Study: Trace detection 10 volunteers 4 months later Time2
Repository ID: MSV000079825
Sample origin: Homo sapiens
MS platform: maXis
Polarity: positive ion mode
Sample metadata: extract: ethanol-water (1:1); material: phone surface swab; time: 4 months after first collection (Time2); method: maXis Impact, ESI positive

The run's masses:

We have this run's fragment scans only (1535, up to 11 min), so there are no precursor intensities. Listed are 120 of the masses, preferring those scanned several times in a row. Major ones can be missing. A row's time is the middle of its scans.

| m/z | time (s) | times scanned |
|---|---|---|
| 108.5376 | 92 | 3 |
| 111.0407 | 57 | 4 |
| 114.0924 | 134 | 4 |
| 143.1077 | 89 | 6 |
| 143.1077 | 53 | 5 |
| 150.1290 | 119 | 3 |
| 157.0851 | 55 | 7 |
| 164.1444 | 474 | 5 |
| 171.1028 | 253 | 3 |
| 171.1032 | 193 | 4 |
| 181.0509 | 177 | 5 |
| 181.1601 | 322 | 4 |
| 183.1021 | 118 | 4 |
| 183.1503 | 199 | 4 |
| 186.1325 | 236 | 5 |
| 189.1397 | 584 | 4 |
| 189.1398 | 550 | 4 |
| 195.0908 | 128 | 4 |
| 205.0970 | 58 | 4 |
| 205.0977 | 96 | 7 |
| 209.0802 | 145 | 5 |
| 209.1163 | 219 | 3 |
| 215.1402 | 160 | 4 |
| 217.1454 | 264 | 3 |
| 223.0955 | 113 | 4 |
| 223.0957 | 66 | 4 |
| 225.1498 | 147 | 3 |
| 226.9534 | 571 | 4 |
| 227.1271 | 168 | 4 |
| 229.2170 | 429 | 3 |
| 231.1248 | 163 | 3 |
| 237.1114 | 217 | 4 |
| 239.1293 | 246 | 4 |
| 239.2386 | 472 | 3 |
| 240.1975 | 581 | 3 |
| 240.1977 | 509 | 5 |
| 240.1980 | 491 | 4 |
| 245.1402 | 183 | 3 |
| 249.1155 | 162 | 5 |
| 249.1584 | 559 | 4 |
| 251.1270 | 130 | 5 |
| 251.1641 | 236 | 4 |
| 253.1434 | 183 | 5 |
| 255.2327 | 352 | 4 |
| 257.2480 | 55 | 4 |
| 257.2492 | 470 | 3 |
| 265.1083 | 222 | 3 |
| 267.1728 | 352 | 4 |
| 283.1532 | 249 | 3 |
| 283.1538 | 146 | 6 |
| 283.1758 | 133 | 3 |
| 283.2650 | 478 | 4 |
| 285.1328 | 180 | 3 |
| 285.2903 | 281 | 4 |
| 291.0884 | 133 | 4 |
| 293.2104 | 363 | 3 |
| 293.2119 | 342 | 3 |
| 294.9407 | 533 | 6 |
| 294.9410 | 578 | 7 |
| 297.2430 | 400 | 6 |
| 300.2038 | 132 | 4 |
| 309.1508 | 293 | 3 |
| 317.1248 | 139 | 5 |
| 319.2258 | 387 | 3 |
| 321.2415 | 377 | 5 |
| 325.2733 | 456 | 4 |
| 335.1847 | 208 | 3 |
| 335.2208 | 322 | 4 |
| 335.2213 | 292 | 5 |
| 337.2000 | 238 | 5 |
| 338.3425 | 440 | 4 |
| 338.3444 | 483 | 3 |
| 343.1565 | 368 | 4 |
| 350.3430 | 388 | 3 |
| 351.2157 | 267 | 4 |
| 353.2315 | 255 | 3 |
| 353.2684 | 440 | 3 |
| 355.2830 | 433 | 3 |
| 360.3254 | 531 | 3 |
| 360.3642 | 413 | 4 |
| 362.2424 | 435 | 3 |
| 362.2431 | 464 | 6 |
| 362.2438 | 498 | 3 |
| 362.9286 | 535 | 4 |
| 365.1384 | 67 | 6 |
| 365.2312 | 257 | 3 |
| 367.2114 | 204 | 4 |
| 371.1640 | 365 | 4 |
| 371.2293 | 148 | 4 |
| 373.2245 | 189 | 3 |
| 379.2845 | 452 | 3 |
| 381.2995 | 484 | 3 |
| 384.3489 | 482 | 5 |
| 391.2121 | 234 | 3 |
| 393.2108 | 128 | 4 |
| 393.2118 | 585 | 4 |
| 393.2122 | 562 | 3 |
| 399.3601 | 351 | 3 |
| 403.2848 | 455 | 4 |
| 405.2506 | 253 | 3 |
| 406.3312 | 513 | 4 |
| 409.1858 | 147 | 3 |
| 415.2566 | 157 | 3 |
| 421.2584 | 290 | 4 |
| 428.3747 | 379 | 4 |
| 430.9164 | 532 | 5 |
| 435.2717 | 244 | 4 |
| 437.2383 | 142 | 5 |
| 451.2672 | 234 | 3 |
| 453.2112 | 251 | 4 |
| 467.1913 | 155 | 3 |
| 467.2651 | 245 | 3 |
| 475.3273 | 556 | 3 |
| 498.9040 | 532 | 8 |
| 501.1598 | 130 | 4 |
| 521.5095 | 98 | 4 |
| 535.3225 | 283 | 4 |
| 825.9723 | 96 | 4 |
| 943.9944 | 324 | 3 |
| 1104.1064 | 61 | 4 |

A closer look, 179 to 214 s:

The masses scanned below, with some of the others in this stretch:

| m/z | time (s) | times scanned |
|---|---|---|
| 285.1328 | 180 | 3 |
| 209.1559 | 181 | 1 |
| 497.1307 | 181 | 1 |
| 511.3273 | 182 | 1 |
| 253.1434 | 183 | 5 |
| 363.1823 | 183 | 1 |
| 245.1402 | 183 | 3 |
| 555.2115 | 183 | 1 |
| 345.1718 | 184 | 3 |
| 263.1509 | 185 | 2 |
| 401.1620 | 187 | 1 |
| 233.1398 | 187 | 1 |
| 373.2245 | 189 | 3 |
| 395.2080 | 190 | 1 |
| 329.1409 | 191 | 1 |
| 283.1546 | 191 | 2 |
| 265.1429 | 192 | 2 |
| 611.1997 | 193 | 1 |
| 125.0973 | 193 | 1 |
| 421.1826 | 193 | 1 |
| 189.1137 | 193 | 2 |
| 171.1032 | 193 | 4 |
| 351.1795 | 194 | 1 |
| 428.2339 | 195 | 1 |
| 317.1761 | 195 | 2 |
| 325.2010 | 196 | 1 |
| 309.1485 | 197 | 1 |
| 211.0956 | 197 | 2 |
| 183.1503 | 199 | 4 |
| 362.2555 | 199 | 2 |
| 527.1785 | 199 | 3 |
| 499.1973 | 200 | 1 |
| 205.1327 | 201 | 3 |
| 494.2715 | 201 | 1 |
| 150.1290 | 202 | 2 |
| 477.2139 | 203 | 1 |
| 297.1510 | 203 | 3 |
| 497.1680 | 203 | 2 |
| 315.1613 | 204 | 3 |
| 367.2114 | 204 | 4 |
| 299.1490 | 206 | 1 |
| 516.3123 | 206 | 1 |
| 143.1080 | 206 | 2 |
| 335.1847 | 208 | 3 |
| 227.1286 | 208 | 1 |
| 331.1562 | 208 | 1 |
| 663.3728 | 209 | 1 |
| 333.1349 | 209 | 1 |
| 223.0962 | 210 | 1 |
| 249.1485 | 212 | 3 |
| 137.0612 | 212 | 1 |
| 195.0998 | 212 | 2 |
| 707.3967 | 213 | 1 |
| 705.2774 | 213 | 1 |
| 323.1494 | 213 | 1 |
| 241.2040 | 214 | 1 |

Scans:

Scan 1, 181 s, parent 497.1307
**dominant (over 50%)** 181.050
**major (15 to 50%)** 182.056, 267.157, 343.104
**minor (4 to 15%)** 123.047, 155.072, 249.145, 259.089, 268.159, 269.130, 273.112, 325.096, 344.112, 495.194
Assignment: Assigned product ions: 343.104 C15H19O9+, 273.112 C16H17O4+, 181.050 C9H9O4+, 155.072 C8H11O3+. Tentative composition C22H25O13+. Estimated probability 0.86.
Chance of each structure for C22H24O13 [M+H]+: COc1cc(C(=O)OCC2OC(Oc3ccc(O)c(C(=O)O)c3)C(O)C(O)C2O)cc(OC)c1O: 9% | COc1cc(C(=O)OCC2OC(Oc3cc(C(=O)O)ccc3O)C(O)C(O)C2O)cc(OC)c1O: 3% | something else: 88%

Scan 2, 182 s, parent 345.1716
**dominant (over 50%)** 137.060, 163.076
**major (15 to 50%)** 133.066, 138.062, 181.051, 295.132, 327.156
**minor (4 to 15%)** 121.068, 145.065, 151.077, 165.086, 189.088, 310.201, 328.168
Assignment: Fragments: 163.076 C10H11O2+, 137.060 C8H9O2+. [M+H-H2O]+ of C20H26O6; best candidate, uncertain: Secoisolariciresinol, COc1cc(CC(CO)C(CO)Cc2ccc(O)c(OC)c2)ccc1O. Estimated probability 0.56. Class: Dibenzylbutane lignans.
Chance of each structure: Secoisolariciresinol, COc1cc(CC(CO)C(CO)Cc2ccc(O)c(OC)c2)ccc1O as [M+H-H2O]+: 56% | 3,4-Divanillyltetrahydrofuran, COc1cc(CC2COCC2Cc2ccc(O)c(OC)c2)ccc1O as [M+H]+: 20% | something else: 24%

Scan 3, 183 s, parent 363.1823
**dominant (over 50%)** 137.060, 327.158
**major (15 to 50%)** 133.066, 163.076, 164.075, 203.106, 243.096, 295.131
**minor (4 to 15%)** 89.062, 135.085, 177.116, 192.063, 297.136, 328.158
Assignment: Fragment formulas: 327.158 C20H23O4+, 137.060 C8H9O2+. [M+H]+ of C20H26O6; a weak lead is Secoisolariciresinol, COc1cc(CC(CO)C(CO)Cc2ccc(O)c(OC)c2)ccc1O or something close to it. Estimated probability 0.52.
Chance of each structure for C20H26O6 [M+H]+: Secoisolariciresinol, COc1cc(CC(CO)C(CO)Cc2ccc(O)c(OC)c2)ccc1O: 24% | Tetrahydrodehydrodiconiferyl alcohol, COc1cc(CC(CO)c2cc(CCCO)cc(OC)c2O)ccc1O: 13% | COc1cc(CC(CO)C(CO)Cc2ccc(O)c(CO)c2)ccc1O: 6% | something else: 57%

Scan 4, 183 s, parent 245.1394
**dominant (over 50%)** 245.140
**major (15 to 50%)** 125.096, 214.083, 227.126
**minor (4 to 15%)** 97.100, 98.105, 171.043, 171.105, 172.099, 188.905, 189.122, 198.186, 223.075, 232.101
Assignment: Tentative composition C12H21O5+. A better scan would help confirm this.

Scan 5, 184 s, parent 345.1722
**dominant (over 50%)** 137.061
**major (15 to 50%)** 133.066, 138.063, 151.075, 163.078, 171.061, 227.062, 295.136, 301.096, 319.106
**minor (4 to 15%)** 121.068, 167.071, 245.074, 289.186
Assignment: Fragments: 295.136 C19H19O3+, 151.075 C9H11O2+, 137.061 C8H9O2+, 133.066 C9H9O+. Tentative composition C20H25O5+. Much of the strong signal is not assigned to this ion.

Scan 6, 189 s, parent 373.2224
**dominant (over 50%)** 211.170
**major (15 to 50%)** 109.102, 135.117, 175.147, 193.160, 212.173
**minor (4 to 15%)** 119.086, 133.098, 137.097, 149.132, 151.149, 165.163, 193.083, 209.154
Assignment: [M+H]+ of C19H32O7; a weak lead is CC1=C(CCC(C)OC2OC(CO)C(O)C(O)C2O)C(C)(C)CC(=O)C1 or something close to it. Estimated probability 0.53. Class: Fatty Acyls.

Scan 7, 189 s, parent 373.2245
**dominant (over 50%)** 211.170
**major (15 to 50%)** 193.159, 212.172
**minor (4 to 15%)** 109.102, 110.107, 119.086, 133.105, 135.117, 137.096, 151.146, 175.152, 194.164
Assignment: Assigned ions: 211.170 C13H23O2+, 193.159 C13H21O+. [M+H]+ of C19H32O7; a weak lead is CC1=C(CCC(C)OC2OC(CO)C(O)C(O)C2O)C(C)(C)CC(=O)C1 or something close to it. Estimated probability 0.54.

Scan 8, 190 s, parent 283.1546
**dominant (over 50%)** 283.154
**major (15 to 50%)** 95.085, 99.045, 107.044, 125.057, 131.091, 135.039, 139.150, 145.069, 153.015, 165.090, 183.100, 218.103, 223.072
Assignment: Assigned ions: 165.090 C10H13O2+, 99.045 C5H7O2+. Tentative composition C15H23O5+. Much of the strong signal is not assigned to this ion.

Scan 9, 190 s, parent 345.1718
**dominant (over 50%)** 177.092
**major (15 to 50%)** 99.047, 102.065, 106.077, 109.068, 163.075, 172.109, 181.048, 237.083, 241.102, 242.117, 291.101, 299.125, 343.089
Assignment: Peaks explained: 299.125 C18H19O4+, 241.102 C19H13+, 177.092 C11H13O2+, 163.075 C10H11O2+. Tentative composition C20H25O5+. Much of the strong signal is not assigned to this ion.

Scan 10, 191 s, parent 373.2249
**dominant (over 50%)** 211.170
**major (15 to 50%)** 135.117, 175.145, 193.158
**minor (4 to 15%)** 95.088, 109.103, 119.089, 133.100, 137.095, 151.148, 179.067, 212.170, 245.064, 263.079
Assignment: Fragment formulas: 211.170 C13H23O2+, 135.117 C10H15+. [M+H]+ of C19H32O7; a weak lead is CC1=C(CCC(C)OC2OC(CO)C(O)C(O)C2O)C(C)(C)CC(=O)C1 or something close to it. Estimated probability 0.51. Class: Fatty Acyls.

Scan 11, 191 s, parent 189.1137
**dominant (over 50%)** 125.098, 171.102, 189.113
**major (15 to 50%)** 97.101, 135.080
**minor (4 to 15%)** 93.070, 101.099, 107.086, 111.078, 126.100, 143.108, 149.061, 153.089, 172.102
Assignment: Peaks explained: 171.102 C9H15O3+, 125.098 C8H13O+. [M+H]+ of C9H16O4; best candidate, uncertain: Azelaic acid, O=C(O)CCCCCCCC(=O)O. Estimated probability 0.68. Class: Fatty Acyls.
Chance of each structure for C9H16O4 [M+H]+: Azelaic acid, O=C(O)CCCCCCCC(=O)O: 68% | something else: 32%

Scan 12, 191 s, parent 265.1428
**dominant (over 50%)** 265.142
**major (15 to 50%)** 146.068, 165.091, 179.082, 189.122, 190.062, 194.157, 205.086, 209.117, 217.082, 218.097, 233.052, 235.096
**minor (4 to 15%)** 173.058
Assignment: Peaks explained: 209.117 C12H17O3+, 205.086 C12H13O3+, 165.091 C10H13O2+. Tentative composition C15H21O4+. Much of the strong signal is not assigned to this ion.

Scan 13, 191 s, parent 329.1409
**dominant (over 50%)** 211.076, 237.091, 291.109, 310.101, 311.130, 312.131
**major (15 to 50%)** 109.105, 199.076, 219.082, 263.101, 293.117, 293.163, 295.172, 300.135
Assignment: Tentative composition C19H21O5+. Much of the strong signal is not assigned to this ion.

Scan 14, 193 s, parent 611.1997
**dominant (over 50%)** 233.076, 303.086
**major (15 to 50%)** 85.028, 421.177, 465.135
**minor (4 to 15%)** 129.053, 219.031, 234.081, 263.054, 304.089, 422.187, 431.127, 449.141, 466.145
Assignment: Fragment formulas: 465.135 C22H25O11+, 303.086 C16H15O6+, 219.031 C11H7O5+, 85.028 C4H5O2+. [M+H]+ of C28H34O15; a weak lead is Hesperidin, COc1ccc(C2CC(=O)c3c(O)cc(OC4OC(COC5OC(C)C(O)C(O)C5O)C(O)C(O)C4O)cc3O2)cc1O or something close to it. Estimated probability 0.66. Class: Flavonoids.
Chance of each structure for C28H34O15 [M+H]+: Hesperidin, COc1ccc(C2CC(=O)c3c(O)cc(OC4OC(COC5OC(C)C(O)C(O)C5O)C(O)C(O)C4O)cc3O2)cc1O: 32% | COc1cc(O)cc(C2CC(=O)c3c(O)cc(OC4OC(CO)C(O)C(O)C4OC4OC(C)C(O)C(O)C4O)cc3O2)c1: 5% | COc1ccc(C=CC(=O)c2c(O)cc(OC3OC(CO)C(O)C(O)C3OC3OC(C)C(O)C(O)C3O)cc2O)cc1O: 5% | Clematin, COc1cc(C2CC(=O)c3c(O)cc(OC4OC(COC5OC(C)C(O)C(O)C5O)C(O)C(O)C4O)cc3O2)ccc1O: 4% | Neohesperidin, COc1ccc(C2CC(=O)c3c(O)cc(OC4OC(CO)C(O)C(O)C4OC4OC(C)C(O)C(O)C4O)cc3O2)cc1O: 3% | something else: 51%

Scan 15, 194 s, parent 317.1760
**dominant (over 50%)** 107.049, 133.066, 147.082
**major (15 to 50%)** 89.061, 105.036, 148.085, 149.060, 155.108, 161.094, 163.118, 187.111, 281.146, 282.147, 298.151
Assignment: Assigned ions: 161.094 C11H13O+, 155.108 C9H15O2+, 149.060 C9H9O2+, 147.082 C10H11O+, 133.066 C9H9O+, 107.049 C7H7O+. Tentative composition C19H25O4+. Much of the strong signal is not assigned to this ion.

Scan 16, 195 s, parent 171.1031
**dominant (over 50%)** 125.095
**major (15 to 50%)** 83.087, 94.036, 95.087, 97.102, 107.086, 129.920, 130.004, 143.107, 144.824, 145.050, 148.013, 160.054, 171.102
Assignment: Appears at about the same time as scan 11, and the two masses fit one molecule, C9H16O4, as [M+H]+ there and [M+H-H2O]+ here. That would make the ion C9H15O3+.

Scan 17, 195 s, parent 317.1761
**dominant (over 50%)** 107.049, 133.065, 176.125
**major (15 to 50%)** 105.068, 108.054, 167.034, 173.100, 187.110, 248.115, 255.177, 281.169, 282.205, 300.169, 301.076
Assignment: Assigned ions: 255.177 C18H23O+, 187.110 C13H15O+, 167.034 C8H7O4+, 133.065 C9H9O+, 107.049 C7H7O+, 105.068 C8H9+. Tentative composition C19H25O4+. Much of the strong signal is not assigned to this ion.

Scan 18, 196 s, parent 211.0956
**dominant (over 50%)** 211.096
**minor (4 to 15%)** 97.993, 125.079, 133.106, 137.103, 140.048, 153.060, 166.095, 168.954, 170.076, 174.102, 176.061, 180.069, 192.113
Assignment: Comes out with scan 11, and the two masses fit one molecule, C9H16O4, as [M+H]+ there and [M+Na]+ here. From this scan alone: Ion formula C11H15O4+; adduct and structure open. A better scan would help confirm this.

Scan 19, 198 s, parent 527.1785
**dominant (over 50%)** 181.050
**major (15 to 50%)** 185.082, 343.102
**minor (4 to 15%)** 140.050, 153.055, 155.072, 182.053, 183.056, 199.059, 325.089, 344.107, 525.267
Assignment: Fragment formulas: 343.102 C15H19O9+, 185.082 C9H13O4+, 181.050 C9H9O4+. [M+H]+ of C24H30O13; a weak lead is COc1cc(C(=O)OCC2OC(Oc3cc(OC)c(OC)c(OC)c3)C(O)C(O)C2O)cc(OC)c1O or something close to it. Estimated probability 0.52. Class: Tannins.
Chance of each structure for C24H30O13 [M+H]+: COc1cc(C(=O)OCC2OC(Oc3cc(OC)c(OC)c(OC)c3)C(O)C(O)C2O)cc(OC)c1O: 12% | COc1cc(OC)c(OC2OC(COC(=O)c3cc(OC)c(O)c(OC)c3)C(O)C(O)C2O)c(OC)c1 (in silico): 4% | something else: 84%

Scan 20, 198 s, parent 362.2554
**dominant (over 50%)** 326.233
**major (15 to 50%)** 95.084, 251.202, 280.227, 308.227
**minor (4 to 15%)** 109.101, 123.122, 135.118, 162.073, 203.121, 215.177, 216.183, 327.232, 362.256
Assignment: Tentative composition C18H36NO6+. A better scan would help confirm this. Estimated probability 0.67.

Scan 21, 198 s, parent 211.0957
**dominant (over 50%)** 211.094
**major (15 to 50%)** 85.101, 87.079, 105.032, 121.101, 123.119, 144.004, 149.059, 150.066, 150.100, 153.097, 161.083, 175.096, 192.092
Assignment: Elutes with scan 11, and together they fit one molecule, C9H16O4, as [M+H]+ there and [M+Na]+ here. Without that clue: Ion formula C11H15O4+; adduct and structure open. A better scan would help confirm this. Much of the strong signal is not assigned to this ion.

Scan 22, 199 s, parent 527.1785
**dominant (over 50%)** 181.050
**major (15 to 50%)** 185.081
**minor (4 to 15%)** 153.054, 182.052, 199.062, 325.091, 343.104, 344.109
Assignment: [M+H]+ of C24H30O13; a weak lead is COc1cc(C(=O)OCC2OC(Oc3cc(OC)c(OC)c(OC)c3)C(O)C(O)C2O)cc(OC)c1O or something close to it. Estimated probability 0.53. Class: Tannins.
Chance of each structure for C24H30O13 [M+H]+: COc1cc(C(=O)OCC2OC(Oc3cc(OC)c(OC)c(OC)c3)C(O)C(O)C2O)cc(OC)c1O: 12% | COc1cc(OC)c(OC2OC(COC(=O)c3cc(OC)c(O)c(OC)c3)C(O)C(O)C2O)c(OC)c1 (in silico): 4% | something else: 84%

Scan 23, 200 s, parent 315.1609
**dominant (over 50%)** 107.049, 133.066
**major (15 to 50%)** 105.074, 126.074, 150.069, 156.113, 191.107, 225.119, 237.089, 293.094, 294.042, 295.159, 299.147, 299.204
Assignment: Fragment formulas: 237.089 C16H13O2+, 191.107 C12H15O2+, 133.066 C9H9O+, 107.049 C7H7O+. Tentative composition C19H23O4+. Much of the strong signal is not assigned to this ion.

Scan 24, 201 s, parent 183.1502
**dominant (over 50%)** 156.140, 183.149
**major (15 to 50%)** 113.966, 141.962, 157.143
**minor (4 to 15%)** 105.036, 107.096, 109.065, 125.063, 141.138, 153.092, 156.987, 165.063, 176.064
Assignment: Likely formula C10H18N2O ([M+H]+, ion C10H19N2O+). A better scan would help confirm this. Estimated probability 0.72.

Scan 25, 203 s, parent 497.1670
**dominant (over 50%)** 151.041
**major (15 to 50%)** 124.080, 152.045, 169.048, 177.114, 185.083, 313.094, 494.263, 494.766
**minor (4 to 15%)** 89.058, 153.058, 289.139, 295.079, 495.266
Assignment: Tentative composition C23H29O12+. Estimated probability 0.57.
Chance of each structure for C23H28O12 [M+H]+: COc1cc(C(=O)OCC2OC(Oc3cc(OC)c(OC)c(OC)c3)C(O)C(O)C2O)ccc1O: 13% | something else: 87%

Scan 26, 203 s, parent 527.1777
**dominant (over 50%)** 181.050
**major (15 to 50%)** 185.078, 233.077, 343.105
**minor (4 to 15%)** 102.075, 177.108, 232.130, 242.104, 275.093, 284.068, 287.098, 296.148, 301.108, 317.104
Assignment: Fragment formulas: 343.105 C15H19O9+, 275.093 C15H15O5+, 181.050 C9H9O4+. Tentative composition C24H31O13+. Estimated probability 0.57.

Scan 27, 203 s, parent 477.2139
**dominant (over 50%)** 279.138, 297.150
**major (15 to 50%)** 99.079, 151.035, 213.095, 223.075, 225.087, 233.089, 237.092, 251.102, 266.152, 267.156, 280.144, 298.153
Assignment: Assigned product ions: 297.150 C19H21O3+, 279.138 C19H19O2+, 267.156 C15H23O4+, 237.092 C16H13O2+. Tentative composition C25H33O9+. Estimated probability 0.51.
Chance of each structure for C25H32O9 [M+H]+: OCC1OC(OC2CCc3ccc(O)c(c3)-c3cc(ccc3O)CCC(O)C2)C(O)C(O)C1O: 10% | something else: 90%

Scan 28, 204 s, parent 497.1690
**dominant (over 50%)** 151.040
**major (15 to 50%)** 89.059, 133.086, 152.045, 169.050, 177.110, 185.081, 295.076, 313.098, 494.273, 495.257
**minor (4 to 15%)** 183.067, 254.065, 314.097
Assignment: Peaks explained: 185.081 C9H13O4+, 151.040 C8H7O3+, 133.086 C6H13O3+. Tentative composition C23H29O12+. Estimated probability 0.57.
Chance of each structure for C23H28O12 [M+H]+: COc1cc(C(=O)OCC2OC(Oc3cc(OC)c(OC)c(OC)c3)C(O)C(O)C2O)ccc1O: 12% | something else: 88%

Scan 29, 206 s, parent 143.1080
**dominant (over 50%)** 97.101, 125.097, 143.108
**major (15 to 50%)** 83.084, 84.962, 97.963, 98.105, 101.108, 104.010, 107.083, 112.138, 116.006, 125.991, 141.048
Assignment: Assigned ions: 125.097 C8H13O+, 97.101 C7H13+, 83.084 C6H11+. Tentative composition C8H15O2+.

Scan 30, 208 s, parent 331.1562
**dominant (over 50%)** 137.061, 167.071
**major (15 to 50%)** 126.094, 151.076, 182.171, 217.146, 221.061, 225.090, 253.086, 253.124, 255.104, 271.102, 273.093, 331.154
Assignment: Assigned product ions: 255.104 C16H15O3+, 253.086 C16H13O3+, 225.090 C15H13O2+, 167.071 C9H11O3+, 151.076 C9H11O2+, 137.061 C8H9O2+. Tentative composition C19H23O5+. Estimated probability 0.57.

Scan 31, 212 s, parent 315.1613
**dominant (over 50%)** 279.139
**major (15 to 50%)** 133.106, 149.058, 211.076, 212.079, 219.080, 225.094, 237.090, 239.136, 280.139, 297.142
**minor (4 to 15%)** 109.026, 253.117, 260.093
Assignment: Peaks explained: 279.139 C19H19O2+, 237.090 C16H13O2+, 211.076 C14H11O2+. Tentative composition C19H23O4+.

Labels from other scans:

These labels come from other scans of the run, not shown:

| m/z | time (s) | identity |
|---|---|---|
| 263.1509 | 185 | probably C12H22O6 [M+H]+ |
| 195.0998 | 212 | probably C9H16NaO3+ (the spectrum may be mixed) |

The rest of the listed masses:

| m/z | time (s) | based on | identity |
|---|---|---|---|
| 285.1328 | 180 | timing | probably [M+Na]+ of the molecule that gives 263.1509 (C12H22O6) |
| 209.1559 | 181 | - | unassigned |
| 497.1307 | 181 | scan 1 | tentatively C22H25O13+ |
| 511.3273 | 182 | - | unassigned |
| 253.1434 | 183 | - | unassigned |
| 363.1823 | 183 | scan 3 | tentatively Secoisolariciresinol or an isomer, C20H26O6 [M+H]+ |
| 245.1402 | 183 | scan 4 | tentatively C12H21O5+ |
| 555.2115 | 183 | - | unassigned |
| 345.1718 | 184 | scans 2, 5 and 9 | tentatively Secoisolariciresinol, C20H26O6 [M+H-H2O]+ |
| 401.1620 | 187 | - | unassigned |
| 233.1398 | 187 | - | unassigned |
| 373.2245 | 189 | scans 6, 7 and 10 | tentatively CC1=C(CCC(C)OC2OC(CO)C(O)C(O)C2O)C(C)(C)CC(=O)C1 or an isomer, C19H32O7 [M+H]+ |
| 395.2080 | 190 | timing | probably [M+Na]+ of the molecule that gives 373.2245 (C19H32O7) |
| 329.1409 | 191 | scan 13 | tentatively C19H21O5+ (the spectrum may be mixed) |
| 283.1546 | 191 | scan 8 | tentatively C15H23O5+ (the spectrum may be mixed) |
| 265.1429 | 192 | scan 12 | tentatively C15H21O4+ (the spectrum may be mixed) |
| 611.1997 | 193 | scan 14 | tentatively Hesperidin or an isomer, C28H34O15 [M+H]+ |
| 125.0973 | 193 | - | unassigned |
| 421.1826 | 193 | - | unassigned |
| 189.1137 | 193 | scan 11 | tentatively Azelaic acid, C9H16O4 [M+H]+ |
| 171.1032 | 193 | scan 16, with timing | probably [M+H-H2O]+ of the molecule that gives 189.1137 (tentatively Azelaic acid) |
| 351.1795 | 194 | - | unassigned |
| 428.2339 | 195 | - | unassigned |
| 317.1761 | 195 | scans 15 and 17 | tentatively C19H25O4+ (the spectrum may be mixed) |
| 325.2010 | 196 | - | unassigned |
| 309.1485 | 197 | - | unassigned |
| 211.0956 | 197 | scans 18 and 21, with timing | probably C11H15O4+, though it may just be [M+Na]+ of the molecule that gives 189.1137 (tentatively Azelaic acid) |
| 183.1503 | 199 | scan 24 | probably C10H18N2O [M+H]+ |
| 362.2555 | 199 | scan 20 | tentatively C18H36NO6+ |
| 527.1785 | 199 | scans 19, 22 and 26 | tentatively COc1cc(C(=O)OCC2OC(Oc3cc(OC)c(OC)c(OC)c3)C(O)C(O)C2O)cc(OC)c1O or an isomer, C24H30O13 [M+H]+ |
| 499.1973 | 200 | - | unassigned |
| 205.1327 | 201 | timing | probably [M+Na]+ of the molecule that gives 183.1503 (C10H18N2O) |
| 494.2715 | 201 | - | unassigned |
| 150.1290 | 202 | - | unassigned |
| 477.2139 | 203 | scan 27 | tentatively C25H33O9+ |
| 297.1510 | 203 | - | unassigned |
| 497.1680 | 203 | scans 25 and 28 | tentatively C23H29O12+ |
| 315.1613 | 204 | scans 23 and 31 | tentatively C19H23O4+ (the spectrum may be mixed) |
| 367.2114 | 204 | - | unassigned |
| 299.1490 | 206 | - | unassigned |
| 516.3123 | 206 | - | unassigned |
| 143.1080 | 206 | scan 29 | tentatively C8H15O2+ |
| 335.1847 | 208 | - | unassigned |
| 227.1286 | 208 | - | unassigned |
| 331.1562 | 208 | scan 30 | tentatively C19H23O5+ |
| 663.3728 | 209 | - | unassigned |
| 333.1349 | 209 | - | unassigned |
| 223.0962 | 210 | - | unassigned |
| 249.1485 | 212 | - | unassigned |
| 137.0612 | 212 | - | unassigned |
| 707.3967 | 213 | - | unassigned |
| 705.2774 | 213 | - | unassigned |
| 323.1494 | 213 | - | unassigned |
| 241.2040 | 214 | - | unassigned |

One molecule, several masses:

- At 185 s, 2 masses probably come from one molecule, C12H22O6: 263.1509 [M+H]+ and 285.1328 [M+Na]+.
- At 189 s, 2 masses probably come from one molecule, tentatively CC1=C(CCC(C)OC2OC(CO)C(O)C(O)C2O)C(C)(C)CC(=O)C1 or an isomer (C19H32O7): 373.2245 [M+H]+ and 395.2080 [M+Na]+.
- At 193 s, 2 masses probably come from one molecule, tentatively Azelaic acid (C9H16O4): 189.1137 [M+H]+ and 171.1032 [M+H-H2O]+.
- At 199 s, 2 masses probably come from one molecule, C10H18N2O: 183.1503 [M+H]+ and 205.1327 [M+Na]+.